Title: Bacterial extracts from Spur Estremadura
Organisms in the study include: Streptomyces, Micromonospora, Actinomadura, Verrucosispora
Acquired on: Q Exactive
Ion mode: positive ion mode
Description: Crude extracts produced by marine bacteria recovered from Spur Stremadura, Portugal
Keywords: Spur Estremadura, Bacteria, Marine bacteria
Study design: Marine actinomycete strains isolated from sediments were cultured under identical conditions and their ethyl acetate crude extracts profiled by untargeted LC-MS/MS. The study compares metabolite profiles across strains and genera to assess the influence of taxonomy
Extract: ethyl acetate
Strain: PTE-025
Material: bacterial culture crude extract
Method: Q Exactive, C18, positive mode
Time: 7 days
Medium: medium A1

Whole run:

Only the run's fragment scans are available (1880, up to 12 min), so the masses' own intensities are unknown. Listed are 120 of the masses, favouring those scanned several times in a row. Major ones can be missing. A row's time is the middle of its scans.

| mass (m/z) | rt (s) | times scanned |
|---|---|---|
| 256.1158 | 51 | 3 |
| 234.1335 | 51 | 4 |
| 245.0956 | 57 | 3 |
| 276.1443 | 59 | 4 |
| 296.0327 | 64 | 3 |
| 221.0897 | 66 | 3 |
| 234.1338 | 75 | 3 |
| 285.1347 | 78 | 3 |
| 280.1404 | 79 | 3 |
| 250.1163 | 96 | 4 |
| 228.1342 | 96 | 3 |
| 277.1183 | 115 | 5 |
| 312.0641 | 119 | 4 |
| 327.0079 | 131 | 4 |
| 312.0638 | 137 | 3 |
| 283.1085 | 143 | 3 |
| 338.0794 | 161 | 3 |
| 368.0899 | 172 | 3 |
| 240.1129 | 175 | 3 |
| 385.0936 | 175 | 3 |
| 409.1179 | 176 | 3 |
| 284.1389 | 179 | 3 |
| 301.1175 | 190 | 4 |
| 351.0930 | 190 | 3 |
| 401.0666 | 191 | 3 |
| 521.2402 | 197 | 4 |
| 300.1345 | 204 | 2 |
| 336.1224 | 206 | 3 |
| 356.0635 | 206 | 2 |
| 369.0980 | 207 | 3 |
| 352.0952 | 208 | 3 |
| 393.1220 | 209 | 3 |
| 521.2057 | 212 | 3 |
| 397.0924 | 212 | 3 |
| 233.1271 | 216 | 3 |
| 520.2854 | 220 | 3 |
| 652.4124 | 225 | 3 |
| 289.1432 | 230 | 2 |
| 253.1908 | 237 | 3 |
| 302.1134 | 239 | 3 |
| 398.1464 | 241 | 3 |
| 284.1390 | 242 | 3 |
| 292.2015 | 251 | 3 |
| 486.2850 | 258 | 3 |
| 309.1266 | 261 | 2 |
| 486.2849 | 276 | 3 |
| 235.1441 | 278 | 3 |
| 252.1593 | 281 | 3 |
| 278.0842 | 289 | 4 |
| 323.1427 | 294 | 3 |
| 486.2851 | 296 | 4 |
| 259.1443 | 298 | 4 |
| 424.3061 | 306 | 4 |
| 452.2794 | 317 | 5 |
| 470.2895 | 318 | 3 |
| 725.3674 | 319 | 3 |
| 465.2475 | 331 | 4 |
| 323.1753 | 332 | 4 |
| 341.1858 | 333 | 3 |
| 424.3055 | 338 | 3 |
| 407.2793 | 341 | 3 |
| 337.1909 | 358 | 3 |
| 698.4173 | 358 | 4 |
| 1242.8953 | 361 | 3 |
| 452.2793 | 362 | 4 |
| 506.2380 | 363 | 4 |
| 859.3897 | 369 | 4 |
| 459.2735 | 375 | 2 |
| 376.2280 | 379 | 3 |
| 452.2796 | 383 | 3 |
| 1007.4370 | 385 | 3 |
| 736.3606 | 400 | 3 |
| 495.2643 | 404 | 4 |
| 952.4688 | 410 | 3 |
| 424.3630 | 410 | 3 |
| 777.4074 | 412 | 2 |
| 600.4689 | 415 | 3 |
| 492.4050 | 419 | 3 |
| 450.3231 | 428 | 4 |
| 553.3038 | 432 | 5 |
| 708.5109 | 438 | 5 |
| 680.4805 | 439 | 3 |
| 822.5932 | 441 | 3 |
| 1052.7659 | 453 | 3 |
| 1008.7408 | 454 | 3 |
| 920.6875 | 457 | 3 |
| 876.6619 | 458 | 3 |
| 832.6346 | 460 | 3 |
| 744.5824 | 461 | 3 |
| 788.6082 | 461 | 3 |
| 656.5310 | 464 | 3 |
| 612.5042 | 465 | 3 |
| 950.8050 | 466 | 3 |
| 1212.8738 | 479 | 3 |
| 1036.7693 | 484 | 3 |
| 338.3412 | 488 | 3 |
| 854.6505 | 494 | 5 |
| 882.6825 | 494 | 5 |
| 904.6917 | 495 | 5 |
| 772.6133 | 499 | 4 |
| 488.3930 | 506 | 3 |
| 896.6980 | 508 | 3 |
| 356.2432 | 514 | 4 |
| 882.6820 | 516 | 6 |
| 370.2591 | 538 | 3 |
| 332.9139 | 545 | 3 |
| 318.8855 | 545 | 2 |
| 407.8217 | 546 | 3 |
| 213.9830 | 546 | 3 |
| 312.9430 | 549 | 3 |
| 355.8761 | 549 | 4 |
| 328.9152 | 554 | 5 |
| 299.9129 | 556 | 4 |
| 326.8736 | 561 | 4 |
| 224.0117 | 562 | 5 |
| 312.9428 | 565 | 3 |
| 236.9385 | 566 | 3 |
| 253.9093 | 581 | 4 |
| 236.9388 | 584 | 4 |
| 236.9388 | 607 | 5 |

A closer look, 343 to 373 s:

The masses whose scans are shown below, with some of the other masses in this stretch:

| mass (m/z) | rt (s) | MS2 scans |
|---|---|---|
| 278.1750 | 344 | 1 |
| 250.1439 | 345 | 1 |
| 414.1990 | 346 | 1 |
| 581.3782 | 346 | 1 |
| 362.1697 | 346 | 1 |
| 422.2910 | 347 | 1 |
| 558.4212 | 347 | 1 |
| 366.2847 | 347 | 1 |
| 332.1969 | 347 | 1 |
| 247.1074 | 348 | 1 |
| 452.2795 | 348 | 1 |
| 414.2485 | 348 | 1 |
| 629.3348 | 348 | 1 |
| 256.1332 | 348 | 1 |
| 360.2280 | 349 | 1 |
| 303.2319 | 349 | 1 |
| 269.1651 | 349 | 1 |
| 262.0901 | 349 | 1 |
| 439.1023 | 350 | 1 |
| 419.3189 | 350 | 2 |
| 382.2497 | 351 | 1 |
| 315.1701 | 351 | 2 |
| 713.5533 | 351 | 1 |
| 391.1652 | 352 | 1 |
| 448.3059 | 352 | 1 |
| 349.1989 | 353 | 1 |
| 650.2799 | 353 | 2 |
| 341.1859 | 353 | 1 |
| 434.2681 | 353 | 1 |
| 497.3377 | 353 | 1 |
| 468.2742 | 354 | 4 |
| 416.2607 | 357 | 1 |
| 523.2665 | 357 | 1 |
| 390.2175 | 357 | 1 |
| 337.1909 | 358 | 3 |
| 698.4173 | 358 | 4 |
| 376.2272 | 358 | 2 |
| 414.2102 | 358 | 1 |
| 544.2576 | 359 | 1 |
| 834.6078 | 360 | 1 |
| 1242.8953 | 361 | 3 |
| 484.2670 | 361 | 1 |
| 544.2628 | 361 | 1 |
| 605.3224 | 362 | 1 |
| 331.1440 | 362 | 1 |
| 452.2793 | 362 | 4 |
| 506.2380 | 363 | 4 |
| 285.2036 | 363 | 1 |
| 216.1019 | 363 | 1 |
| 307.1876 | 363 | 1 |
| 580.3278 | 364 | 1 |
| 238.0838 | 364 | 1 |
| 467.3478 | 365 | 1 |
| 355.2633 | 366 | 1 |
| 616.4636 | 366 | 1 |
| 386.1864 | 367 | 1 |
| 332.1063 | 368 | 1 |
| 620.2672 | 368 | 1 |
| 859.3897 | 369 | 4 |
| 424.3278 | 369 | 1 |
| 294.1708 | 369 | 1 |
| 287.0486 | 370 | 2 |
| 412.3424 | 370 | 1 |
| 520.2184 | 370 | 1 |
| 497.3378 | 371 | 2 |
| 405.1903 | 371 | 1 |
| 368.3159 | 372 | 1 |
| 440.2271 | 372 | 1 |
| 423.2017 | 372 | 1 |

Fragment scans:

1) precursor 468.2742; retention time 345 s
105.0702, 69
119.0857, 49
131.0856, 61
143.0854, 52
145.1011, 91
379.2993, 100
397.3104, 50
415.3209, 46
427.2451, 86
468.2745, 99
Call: The ion is C28H38NO5+.
Structure candidates for C28H39NO6 [M+H-H2O]+, most likely first:
- Dracolactam B, CC1=CC=CC2OC(CC2O)C(O)C(O)C(C)C=CC=CC=CC(=O)NC(C)CC(O)C=CC=C1: 0.10
- none of these: 0.90
Fragment ions:
- 468.2745 = precursor
- 145.1011 = C11H13+
- 143.0854 = C11H11+
- 131.0856 = C10H11+
- 119.0857 = C9H11+
- 105.0702 = C8H9+

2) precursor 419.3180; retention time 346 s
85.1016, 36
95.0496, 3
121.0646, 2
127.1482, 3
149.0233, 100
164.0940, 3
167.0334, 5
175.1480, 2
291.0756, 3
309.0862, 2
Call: Likely formula C26H42O4 ([M+H]+, ion C26H43O4+). Likely class: Benzene and substituted derivatives.
Fragment ions:
- 167.0334 = C8H7O4+
- 149.0233 = C8H5O3+
- 85.1016 = C6H13+

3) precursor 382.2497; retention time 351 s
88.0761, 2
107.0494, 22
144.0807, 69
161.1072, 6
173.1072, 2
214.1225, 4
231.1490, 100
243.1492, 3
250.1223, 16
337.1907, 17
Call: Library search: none. Candidate ion formulas, none certain: C23H32N3O2+, score 0.68. Top candidate: [M+H]+ of C23H31N3O2. Assuming C23H32N3O2+: fragments: 337.1907 C21H25N2O2+, 250.1223 C17H16NO+, 231.1490 C14H19N2O+, 214.1225 C14H16NO+, 161.1072 C10H13N2+, 144.0807 C10H10N+, 107.0494 C7H7O+.

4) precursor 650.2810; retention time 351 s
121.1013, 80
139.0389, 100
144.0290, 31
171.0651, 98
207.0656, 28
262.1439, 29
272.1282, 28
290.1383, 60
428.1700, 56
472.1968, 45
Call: Likely formula C32H43NO13 ([M+H]+, ion C32H44NO13+).
Fragment ions:
- 472.1968 = C25H30NO8+
- 428.1700 = C23H26NO7+
- 290.1383 = C16H20NO4+
- 272.1282 = C16H18NO3+
- 262.1439 = C15H20NO3+
- 207.0656 = C11H11O4+
- 171.0651 = C8H11O4+
- 144.0290 = C5H6NO4+
- 139.0389 = C7H7O3+
- 121.1013 = C9H13+

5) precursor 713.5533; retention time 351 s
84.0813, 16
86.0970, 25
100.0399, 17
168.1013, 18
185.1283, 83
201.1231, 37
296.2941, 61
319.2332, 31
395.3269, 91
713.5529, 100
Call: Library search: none. No formula scored well. Low-mass fragments fit 100.0399 C4H6NO2+, 86.0970 C5H12N+, 84.0813 C5H10N+. Often a marker: 86.0970 (leucine or isoleucine immonium), 84.0813 (lysine or pipecolate immonium); isomers are possible.

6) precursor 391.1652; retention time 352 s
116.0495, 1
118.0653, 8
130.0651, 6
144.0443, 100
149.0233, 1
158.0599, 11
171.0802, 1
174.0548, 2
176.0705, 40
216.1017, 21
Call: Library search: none. Candidate ion formulas, none certain: C23H23N2O4+, score 0.63. Top candidate: [M+H]+ of C23H22N2O4. Assuming C23H23N2O4+: peaks explained: 216.1017 C13H14NO2+, 176.0705 C10H10NO2+, 158.0599 C10H8NO+, 144.0443 C9H6NO+, 130.0651 C9H8N+, 118.0653 C8H8N+.

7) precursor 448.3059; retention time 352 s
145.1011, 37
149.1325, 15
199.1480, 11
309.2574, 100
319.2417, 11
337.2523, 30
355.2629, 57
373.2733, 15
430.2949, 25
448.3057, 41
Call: The ion is C26H42NO5+. Likely class: Steroids and steroid derivatives.
Fragment ions:
- 448.3057 = precursor
- 430.2949 = C26H40NO4+
- 373.2733 = C24H37O3+
- 355.2629 = C24H35O2+
- 337.2523 = C24H33O+
- 319.2417 = C24H31+
- 309.2574 = C23H33+
- 199.1480 = C15H19+
- 149.1325 = C11H17+
- 145.1011 = C11H13+

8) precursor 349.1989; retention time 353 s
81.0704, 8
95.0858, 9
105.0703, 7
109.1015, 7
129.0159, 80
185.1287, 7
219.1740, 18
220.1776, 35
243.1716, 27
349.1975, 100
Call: Likely formula C18H30O5 ([M+Na]+, ion C18H30NaO5+).
Fragment ions:
- 349.1975 = precursor
- 243.1716 = C15H24NaO+
- 219.1740 = C15H23O+
- 129.0159 = C3H6NaO4+
- 109.1015 = C8H13+
- 105.0703 = C8H9+
- 95.0858 = C7H11+
- 81.0704 = C6H9+

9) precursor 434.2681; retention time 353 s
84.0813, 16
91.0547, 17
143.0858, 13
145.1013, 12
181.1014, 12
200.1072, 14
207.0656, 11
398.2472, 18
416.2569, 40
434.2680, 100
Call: Tentative composition C28H36NO3+.
Structure candidates for C28H35NO3 [M+H]+, most likely first:
- CC1=CC2C=CCC(C)CC(C)C3OC3C(=O)C23C(=O)NC(Cc2ccccc2)C3C1C: 0.10
- CC1=CC2C=CCC(C)CC(C)(O)C=CC(=O)C23C(=O)NC(Cc2ccccc2)C3C1C: 0.07
- C=C1C(C)C2C(Cc3ccccc3)NC(=O)C23C(=O)C=CC(C)CC(C)CC=CC3C1O: 0.03
- none of these: 0.80
Fragment ions:
- 434.2680 = precursor
- 416.2569 = C28H34NO2+
- 398.2472 = C28H32NO+
- 200.1072 = C13H14NO+
- 181.1014 = C14H13+
- 145.1013 = C11H13+
- 143.0858 = C11H11+
- 91.0547 = C7H7+
- 84.0813 = C5H10N+

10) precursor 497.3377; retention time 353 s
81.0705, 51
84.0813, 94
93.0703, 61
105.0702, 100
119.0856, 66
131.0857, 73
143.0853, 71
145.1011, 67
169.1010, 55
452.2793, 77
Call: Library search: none. Candidate ion formulas, none certain: C30H45N2O4+, score 0.35. Mass differences fit C2H7N to 452.2793. Low-mass fragments fit 169.1010 C13H13+, 145.1011 C11H13+, 143.0853 C11H11+, 131.0857 C10H11+, 119.0856 C9H11+, 105.0702 C8H9+, 93.0703 C7H9+, 84.0813 C5H10N+, 81.0705 C6H9+. Often a marker: 84.0813 (lysine or pipecolate immonium); isomers are possible.

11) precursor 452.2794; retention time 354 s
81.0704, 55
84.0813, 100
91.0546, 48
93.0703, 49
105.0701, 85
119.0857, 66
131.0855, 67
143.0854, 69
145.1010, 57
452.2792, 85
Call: Likely formula C28H37NO4 ([M+H]+, ion C28H38NO4+).
Fragment ions:
- 452.2792 = precursor
- 145.1010 = C11H13+
- 143.0854 = C11H11+
- 131.0855 = C10H11+
- 119.0857 = C9H11+
- 105.0701 = C8H9+
- 93.0703 = C7H9+
- 91.0546 = C7H7+
- 84.0813 = C5H10N+
- 81.0704 = C6H9+

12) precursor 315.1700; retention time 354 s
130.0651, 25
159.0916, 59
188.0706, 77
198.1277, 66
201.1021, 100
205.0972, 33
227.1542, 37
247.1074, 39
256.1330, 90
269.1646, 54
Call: Likely formula C18H22N2O3 ([M+H]+, ion C18H23N2O3+).
Structure candidates for C18H22N2O3 [M+H]+, most likely first:
- Ac-r-N-DMAT, C=CC(C)(C)n1cc(CC(NC(C)=O)C(=O)O)c2ccccc21: 0.27
- none of these: 0.73
Fragment ions:
- 269.1646 = C17H21N2O+
- 256.1330 = C16H18NO2+
- 247.1074 = C13H15N2O3+
- 227.1542 = C15H19N2+
- 205.0972 = C11H13N2O2+
- 201.1021 = C12H13N2O+
- 198.1277 = C14H16N+
- 188.0706 = C11H10NO2+
- 159.0916 = C10H11N2+
- 130.0651 = C9H8N+

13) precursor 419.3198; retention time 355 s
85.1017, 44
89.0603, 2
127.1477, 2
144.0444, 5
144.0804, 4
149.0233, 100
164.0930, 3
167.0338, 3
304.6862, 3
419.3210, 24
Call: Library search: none. Candidate ion formulas, none certain: C23H47O4S+, score 0.15. Low-mass fragments fit 85.1017 C6H13+.

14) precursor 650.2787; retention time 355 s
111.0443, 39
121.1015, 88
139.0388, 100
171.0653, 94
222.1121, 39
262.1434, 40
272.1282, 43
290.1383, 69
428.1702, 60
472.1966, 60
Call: Likely formula C32H43NO13 ([M+H]+, ion C32H44NO13+).
Fragment ions:
- 472.1966 = C25H30NO8+
- 428.1702 = C23H26NO7+
- 290.1383 = C16H20NO4+
- 272.1282 = C16H18NO3+
- 262.1434 = C15H20NO3+
- 222.1121 = C12H16NO3+
- 171.0653 = C8H11O4+
- 139.0388 = C7H7O3+
- 121.1015 = C9H13+
- 111.0443 = C6H7O2+

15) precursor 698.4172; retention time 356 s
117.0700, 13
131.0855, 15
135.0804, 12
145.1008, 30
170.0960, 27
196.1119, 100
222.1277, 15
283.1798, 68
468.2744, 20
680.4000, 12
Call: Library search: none. No formula scored well. Low-mass fragments fit 170.0960 C12H12N+, 145.1008 C11H13+, 131.0855 C10H11+, 117.0700 C9H9+.

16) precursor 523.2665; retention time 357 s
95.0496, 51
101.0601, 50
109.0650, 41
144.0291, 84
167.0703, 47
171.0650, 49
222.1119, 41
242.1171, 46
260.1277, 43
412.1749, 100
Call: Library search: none. No formula scored well. Low-mass fragments fit 101.0601 C5H9O2+, 95.0496 C6H7O+.

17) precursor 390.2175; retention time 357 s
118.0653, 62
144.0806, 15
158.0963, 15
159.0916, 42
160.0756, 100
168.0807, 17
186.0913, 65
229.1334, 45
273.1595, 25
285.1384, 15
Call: Likely formula C24H27N3O2 ([M+H]+, ion C24H28N3O2+).
Fragment ions:
- 285.1384 = C20H17N2+
- 273.1595 = C16H21N2O2+
- 229.1334 = C14H17N2O+
- 186.0913 = C12H12NO+
- 168.0807 = C12H10N+
- 160.0756 = C10H10NO+
- 159.0916 = C10H11N2+
- 158.0963 = C11H12N+
- 144.0806 = C10H10N+
- 118.0653 = C8H8N+

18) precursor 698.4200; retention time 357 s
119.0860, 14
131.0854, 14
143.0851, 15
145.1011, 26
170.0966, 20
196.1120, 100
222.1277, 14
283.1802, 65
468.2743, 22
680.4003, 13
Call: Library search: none. No formula scored well. Low-mass fragments fit 170.0966 C12H12N+, 145.1011 C11H13+, 143.0851 C11H11+, 131.0854 C10H11+, 119.0860 C9H11+.

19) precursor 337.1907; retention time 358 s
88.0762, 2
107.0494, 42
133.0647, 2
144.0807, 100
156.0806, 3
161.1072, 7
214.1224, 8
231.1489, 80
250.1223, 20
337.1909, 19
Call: The ion is C21H25N2O2+. Likely class: Indoles and derivatives.
Fragment ions:
- 337.1909 = precursor
- 250.1223 = C17H16NO+
- 231.1489 = C14H19N2O+
- 214.1224 = C14H16NO+
- 161.1072 = C10H13N2+
- 144.0807 = C10H10N+
- 107.0494 = C7H7O+

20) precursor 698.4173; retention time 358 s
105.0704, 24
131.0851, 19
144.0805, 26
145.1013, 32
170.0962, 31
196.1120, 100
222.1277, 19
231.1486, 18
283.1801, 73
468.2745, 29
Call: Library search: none. No formula scored well. Low-mass fragments fit 170.0962 C12H12N+, 145.1013 C11H13+, 144.0805 C10H10N+, 131.0851 C10H11+, 105.0704 C8H9+.

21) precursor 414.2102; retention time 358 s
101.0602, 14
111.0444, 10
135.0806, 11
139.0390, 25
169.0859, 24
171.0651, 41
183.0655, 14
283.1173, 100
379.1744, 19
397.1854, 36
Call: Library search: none. Candidate ion formulas, none certain: C20H32NO8+, score 0.34. Mass differences fit NH3 to 397.1854, H2O + NH3 to 379.1744. Low-mass fragments fit 111.0444 C6H7O2+, 101.0602 C5H9O2+.

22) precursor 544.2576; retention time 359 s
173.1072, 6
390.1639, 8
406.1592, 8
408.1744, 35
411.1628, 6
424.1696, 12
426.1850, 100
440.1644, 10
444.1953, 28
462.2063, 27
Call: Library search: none. No formula scored well. Low-mass fragments fit 173.1072 C11H13N2+.

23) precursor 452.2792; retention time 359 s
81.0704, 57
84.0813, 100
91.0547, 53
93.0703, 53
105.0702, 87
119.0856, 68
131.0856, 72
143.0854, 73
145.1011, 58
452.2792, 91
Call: Likely formula C28H37NO4 ([M+H]+, ion C28H38NO4+).
Fragment ions:
- 452.2792 = precursor
- 145.1011 = C11H13+
- 143.0854 = C11H11+
- 131.0856 = C10H11+
- 119.0856 = C9H11+
- 105.0702 = C8H9+
- 93.0703 = C7H9+
- 91.0547 = C7H7+
- 84.0813 = C5H10N+
- 81.0704 = C6H9+

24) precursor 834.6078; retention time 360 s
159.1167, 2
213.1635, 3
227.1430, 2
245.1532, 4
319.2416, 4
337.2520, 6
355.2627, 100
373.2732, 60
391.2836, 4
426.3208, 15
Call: The ion is C48H84NO10+.
Fragment ions:
- 426.3208 = C24H44NO5+
- 391.2836 = C24H39O4+
- 373.2732 = C24H37O3+
- 355.2627 = C24H35O2+
- 337.2520 = C24H33O+
- 319.2416 = C24H31+

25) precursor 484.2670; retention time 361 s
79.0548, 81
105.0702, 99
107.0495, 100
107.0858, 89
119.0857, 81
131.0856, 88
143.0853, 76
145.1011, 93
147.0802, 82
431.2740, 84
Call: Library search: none. Candidate ion formulas, none certain: C21H43NO9P+, score 0.32; C28H38NO6+, score 0.09. Low-mass fragments fit 145.1011 C11H13+, 143.0853 C11H11+, 131.0856 C10H11+, 119.0857 C9H11+, 107.0858 C8H11+, 107.0495 C7H7O+, 105.0702 C8H9+, 79.0548 C6H7+.

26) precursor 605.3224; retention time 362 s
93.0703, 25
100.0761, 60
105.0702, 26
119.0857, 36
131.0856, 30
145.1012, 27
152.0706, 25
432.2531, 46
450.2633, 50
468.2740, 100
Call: Tentative composition C35H45N2O7+.
Fragment ions:
- 468.2740 = C28H38NO5+
- 450.2633 = C28H36NO4+
- 432.2531 = C28H34NO3+
- 152.0706 = C8H10NO2+
- 145.1012 = C11H13+
- 131.0856 = C10H11+
- 119.0857 = C9H11+
- 105.0702 = C8H9+
- 100.0761 = C5H10NO+
- 93.0703 = C7H9+

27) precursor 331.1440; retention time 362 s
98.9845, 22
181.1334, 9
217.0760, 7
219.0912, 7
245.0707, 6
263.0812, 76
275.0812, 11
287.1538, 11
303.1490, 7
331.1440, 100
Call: Likely formula C21H18N2O2 ([M+H]+, ion C21H19N2O2+).
Fragment ions:
- 331.1440 = precursor
- 303.1490 = C20H19N2O+
- 287.1538 = C20H19N2+
- 275.0812 = C17H11N2O2+
- 263.0812 = C16H11N2O2+
- 245.0707 = C16H9N2O+
- 219.0912 = C15H11N2+
- 217.0760 = C15H9N2+

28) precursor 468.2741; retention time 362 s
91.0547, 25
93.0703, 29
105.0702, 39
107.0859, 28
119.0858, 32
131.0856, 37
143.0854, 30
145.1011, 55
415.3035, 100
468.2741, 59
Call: Tentative composition C28H38NO5+. This scan alone may not settle the call.
Fragment ions:
- 468.2741 = precursor
- 145.1011 = C11H13+
- 143.0854 = C11H11+
- 131.0856 = C10H11+
- 119.0858 = C9H11+
- 107.0859 = C8H11+
- 105.0702 = C8H9+
- 93.0703 = C7H9+
- 91.0547 = C7H7+

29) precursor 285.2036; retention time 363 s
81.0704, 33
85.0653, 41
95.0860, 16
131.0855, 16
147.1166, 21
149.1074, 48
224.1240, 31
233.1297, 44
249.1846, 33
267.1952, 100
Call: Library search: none. No formula scored well. Low-mass fragments fit 149.1074 C9H13N2+, 85.0653 C5H9O+, 81.0704 C6H9+.

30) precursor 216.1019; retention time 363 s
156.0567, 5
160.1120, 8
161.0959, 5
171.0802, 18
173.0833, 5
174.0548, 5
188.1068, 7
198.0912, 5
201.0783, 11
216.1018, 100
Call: The ion is C13H14NO2+.
Fragment ions:
- 216.1018 = precursor
- 201.0783 = C12H11NO2+•
- 198.0912 = C13H12NO+
- 188.1068 = C12H14NO+
- 174.0548 = C10H8NO2+
- 171.0802 = C12H11O+
- 161.0959 = C11H13O+
- 160.1120 = C11H14N+
- 156.0567 = C11H8O+•

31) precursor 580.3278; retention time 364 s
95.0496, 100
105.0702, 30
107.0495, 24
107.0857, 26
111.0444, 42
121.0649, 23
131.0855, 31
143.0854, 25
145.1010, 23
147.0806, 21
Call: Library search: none. Candidate ion formulas, none certain: C34H46NO7+, score 0.36. Low-mass fragments fit 145.1010 C11H13+, 143.0854 C11H11+, 131.0855 C10H11+, 111.0444 C6H7O2+, 107.0857 C8H11+, 107.0495 C7H7O+, 105.0702 C8H9+, 95.0496 C6H7O+.

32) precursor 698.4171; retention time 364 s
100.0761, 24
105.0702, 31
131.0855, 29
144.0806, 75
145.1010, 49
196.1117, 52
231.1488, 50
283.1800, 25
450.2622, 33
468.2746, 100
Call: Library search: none. No formula scored well. Low-mass fragments fit 145.1010 C11H13+, 144.0806 C10H10N+, 131.0855 C10H11+, 105.0702 C8H9+, 100.0761 C5H10NO+.

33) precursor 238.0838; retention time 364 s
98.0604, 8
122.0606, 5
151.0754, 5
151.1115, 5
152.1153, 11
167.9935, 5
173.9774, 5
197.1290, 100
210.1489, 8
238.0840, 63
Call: The ion is C13H13NNaO2+. Another ion of the same compound would help confirm this. Some main peaks are unassigned, so the spectrum may be mixed.

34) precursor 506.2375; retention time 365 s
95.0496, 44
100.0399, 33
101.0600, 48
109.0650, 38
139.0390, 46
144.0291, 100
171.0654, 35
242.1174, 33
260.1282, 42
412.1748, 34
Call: Likely formula C26H35NO9 ([M+H]+, ion C26H36NO9+).
Fragment ions:
- 412.1748 = C23H26NO6+
- 260.1282 = C15H18NO3+
- 242.1174 = C15H16NO2+
- 171.0654 = C8H11O4+
- 144.0291 = C5H6NO4+
- 139.0390 = C7H7O3+
- 109.0650 = C7H9O+
- 101.0600 = C5H9O2+
- 100.0399 = C4H6NO2+
- 95.0496 = C6H7O+

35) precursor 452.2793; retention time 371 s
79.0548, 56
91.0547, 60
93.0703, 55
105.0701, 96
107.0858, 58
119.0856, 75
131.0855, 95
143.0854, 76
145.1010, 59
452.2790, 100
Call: Likely formula C28H37NO4 ([M+H]+, ion C28H38NO4+).
Fragment ions:
- 452.2790 = precursor
- 145.1010 = C11H13+
- 143.0854 = C11H11+
- 131.0855 = C10H11+
- 119.0856 = C9H11+
- 107.0858 = C8H11+
- 105.0701 = C8H9+
- 93.0703 = C7H9+
- 91.0547 = C7H7+
- 79.0548 = C6H7+

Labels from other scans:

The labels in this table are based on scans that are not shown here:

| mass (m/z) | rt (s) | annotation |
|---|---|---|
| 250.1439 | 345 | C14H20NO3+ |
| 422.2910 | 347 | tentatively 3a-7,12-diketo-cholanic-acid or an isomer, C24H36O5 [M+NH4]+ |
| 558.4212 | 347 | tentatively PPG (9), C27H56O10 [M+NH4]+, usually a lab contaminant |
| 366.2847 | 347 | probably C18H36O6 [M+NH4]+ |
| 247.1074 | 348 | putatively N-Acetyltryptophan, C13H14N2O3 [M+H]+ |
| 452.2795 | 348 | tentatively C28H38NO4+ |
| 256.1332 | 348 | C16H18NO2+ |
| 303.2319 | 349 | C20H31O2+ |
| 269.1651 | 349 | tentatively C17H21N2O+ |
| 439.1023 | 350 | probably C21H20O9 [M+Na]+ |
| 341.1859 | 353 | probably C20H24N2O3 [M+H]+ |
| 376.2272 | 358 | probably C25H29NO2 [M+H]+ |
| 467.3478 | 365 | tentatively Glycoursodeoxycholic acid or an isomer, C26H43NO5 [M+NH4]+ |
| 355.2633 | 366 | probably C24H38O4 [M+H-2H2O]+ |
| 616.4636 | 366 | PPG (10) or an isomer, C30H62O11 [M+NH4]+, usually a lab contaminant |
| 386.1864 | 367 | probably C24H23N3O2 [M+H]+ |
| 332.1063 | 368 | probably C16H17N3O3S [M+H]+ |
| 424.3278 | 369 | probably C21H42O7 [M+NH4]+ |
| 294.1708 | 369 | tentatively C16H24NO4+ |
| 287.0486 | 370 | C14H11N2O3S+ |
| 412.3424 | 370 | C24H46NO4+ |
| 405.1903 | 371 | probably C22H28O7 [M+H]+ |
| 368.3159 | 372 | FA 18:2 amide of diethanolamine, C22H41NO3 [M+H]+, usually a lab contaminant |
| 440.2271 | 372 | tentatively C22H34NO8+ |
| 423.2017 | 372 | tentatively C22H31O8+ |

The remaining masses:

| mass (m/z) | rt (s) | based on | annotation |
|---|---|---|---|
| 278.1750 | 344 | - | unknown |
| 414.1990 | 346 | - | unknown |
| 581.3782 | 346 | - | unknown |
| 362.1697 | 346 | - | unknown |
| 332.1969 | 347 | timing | probably [M+NH4]+ of the molecule that gives 315.1701 (C18H22N2O3) |
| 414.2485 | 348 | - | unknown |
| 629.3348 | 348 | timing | probably [2M+H]+ of the molecule that gives 315.1701 (C18H22N2O3) |
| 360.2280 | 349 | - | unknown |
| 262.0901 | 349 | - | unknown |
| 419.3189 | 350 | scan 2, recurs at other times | probably C26H42O4 [M+H]+ (perhaps background, or a peak's tail) |
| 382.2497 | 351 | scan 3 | unknown |
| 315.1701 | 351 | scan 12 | probably C18H22N2O3 [M+H]+ |
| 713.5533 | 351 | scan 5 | unknown |
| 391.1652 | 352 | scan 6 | unknown |
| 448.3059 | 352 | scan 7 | C26H42NO5+ |
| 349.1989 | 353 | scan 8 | probably C18H30O5 [M+Na]+ |
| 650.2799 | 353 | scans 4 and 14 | probably C32H43NO13 [M+H]+ |
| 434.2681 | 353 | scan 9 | tentatively C28H36NO3+ |
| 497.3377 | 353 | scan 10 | unknown |
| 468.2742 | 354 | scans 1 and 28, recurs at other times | C28H38NO5+ (perhaps background, or a peak's tail) |
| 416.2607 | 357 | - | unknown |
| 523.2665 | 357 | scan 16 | unknown |
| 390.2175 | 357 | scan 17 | probably C24H27N3O2 [M+H]+ |
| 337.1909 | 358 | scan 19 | C21H25N2O2+ |
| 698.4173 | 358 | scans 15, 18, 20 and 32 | unknown |
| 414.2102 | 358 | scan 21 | unknown |
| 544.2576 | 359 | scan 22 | unknown |
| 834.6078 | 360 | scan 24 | C48H84NO10+ |
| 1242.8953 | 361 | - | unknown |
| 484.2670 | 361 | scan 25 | unknown |
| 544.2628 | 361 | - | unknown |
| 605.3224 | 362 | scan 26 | tentatively C35H45N2O7+ |
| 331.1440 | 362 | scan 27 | probably C21H18N2O2 [M+H]+ |
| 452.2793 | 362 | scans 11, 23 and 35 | probably C28H37NO4 [M+H]+ |
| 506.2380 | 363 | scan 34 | probably C26H35NO9 [M+H]+ |
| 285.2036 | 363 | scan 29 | unknown |
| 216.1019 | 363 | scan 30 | C13H14NO2+ |
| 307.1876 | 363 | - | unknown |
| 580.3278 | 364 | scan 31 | unknown |
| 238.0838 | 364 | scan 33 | probably C13H13NNaO2+ (the spectrum may be mixed) |
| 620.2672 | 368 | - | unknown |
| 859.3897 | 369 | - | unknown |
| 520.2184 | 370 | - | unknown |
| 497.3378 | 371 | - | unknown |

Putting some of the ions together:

- At 351 s, 3 masses probably come from one molecule, C18H22N2O3: 315.1701 [M+H]+, 332.1969 [M+NH4]+ and 629.3348 [2M+H]+.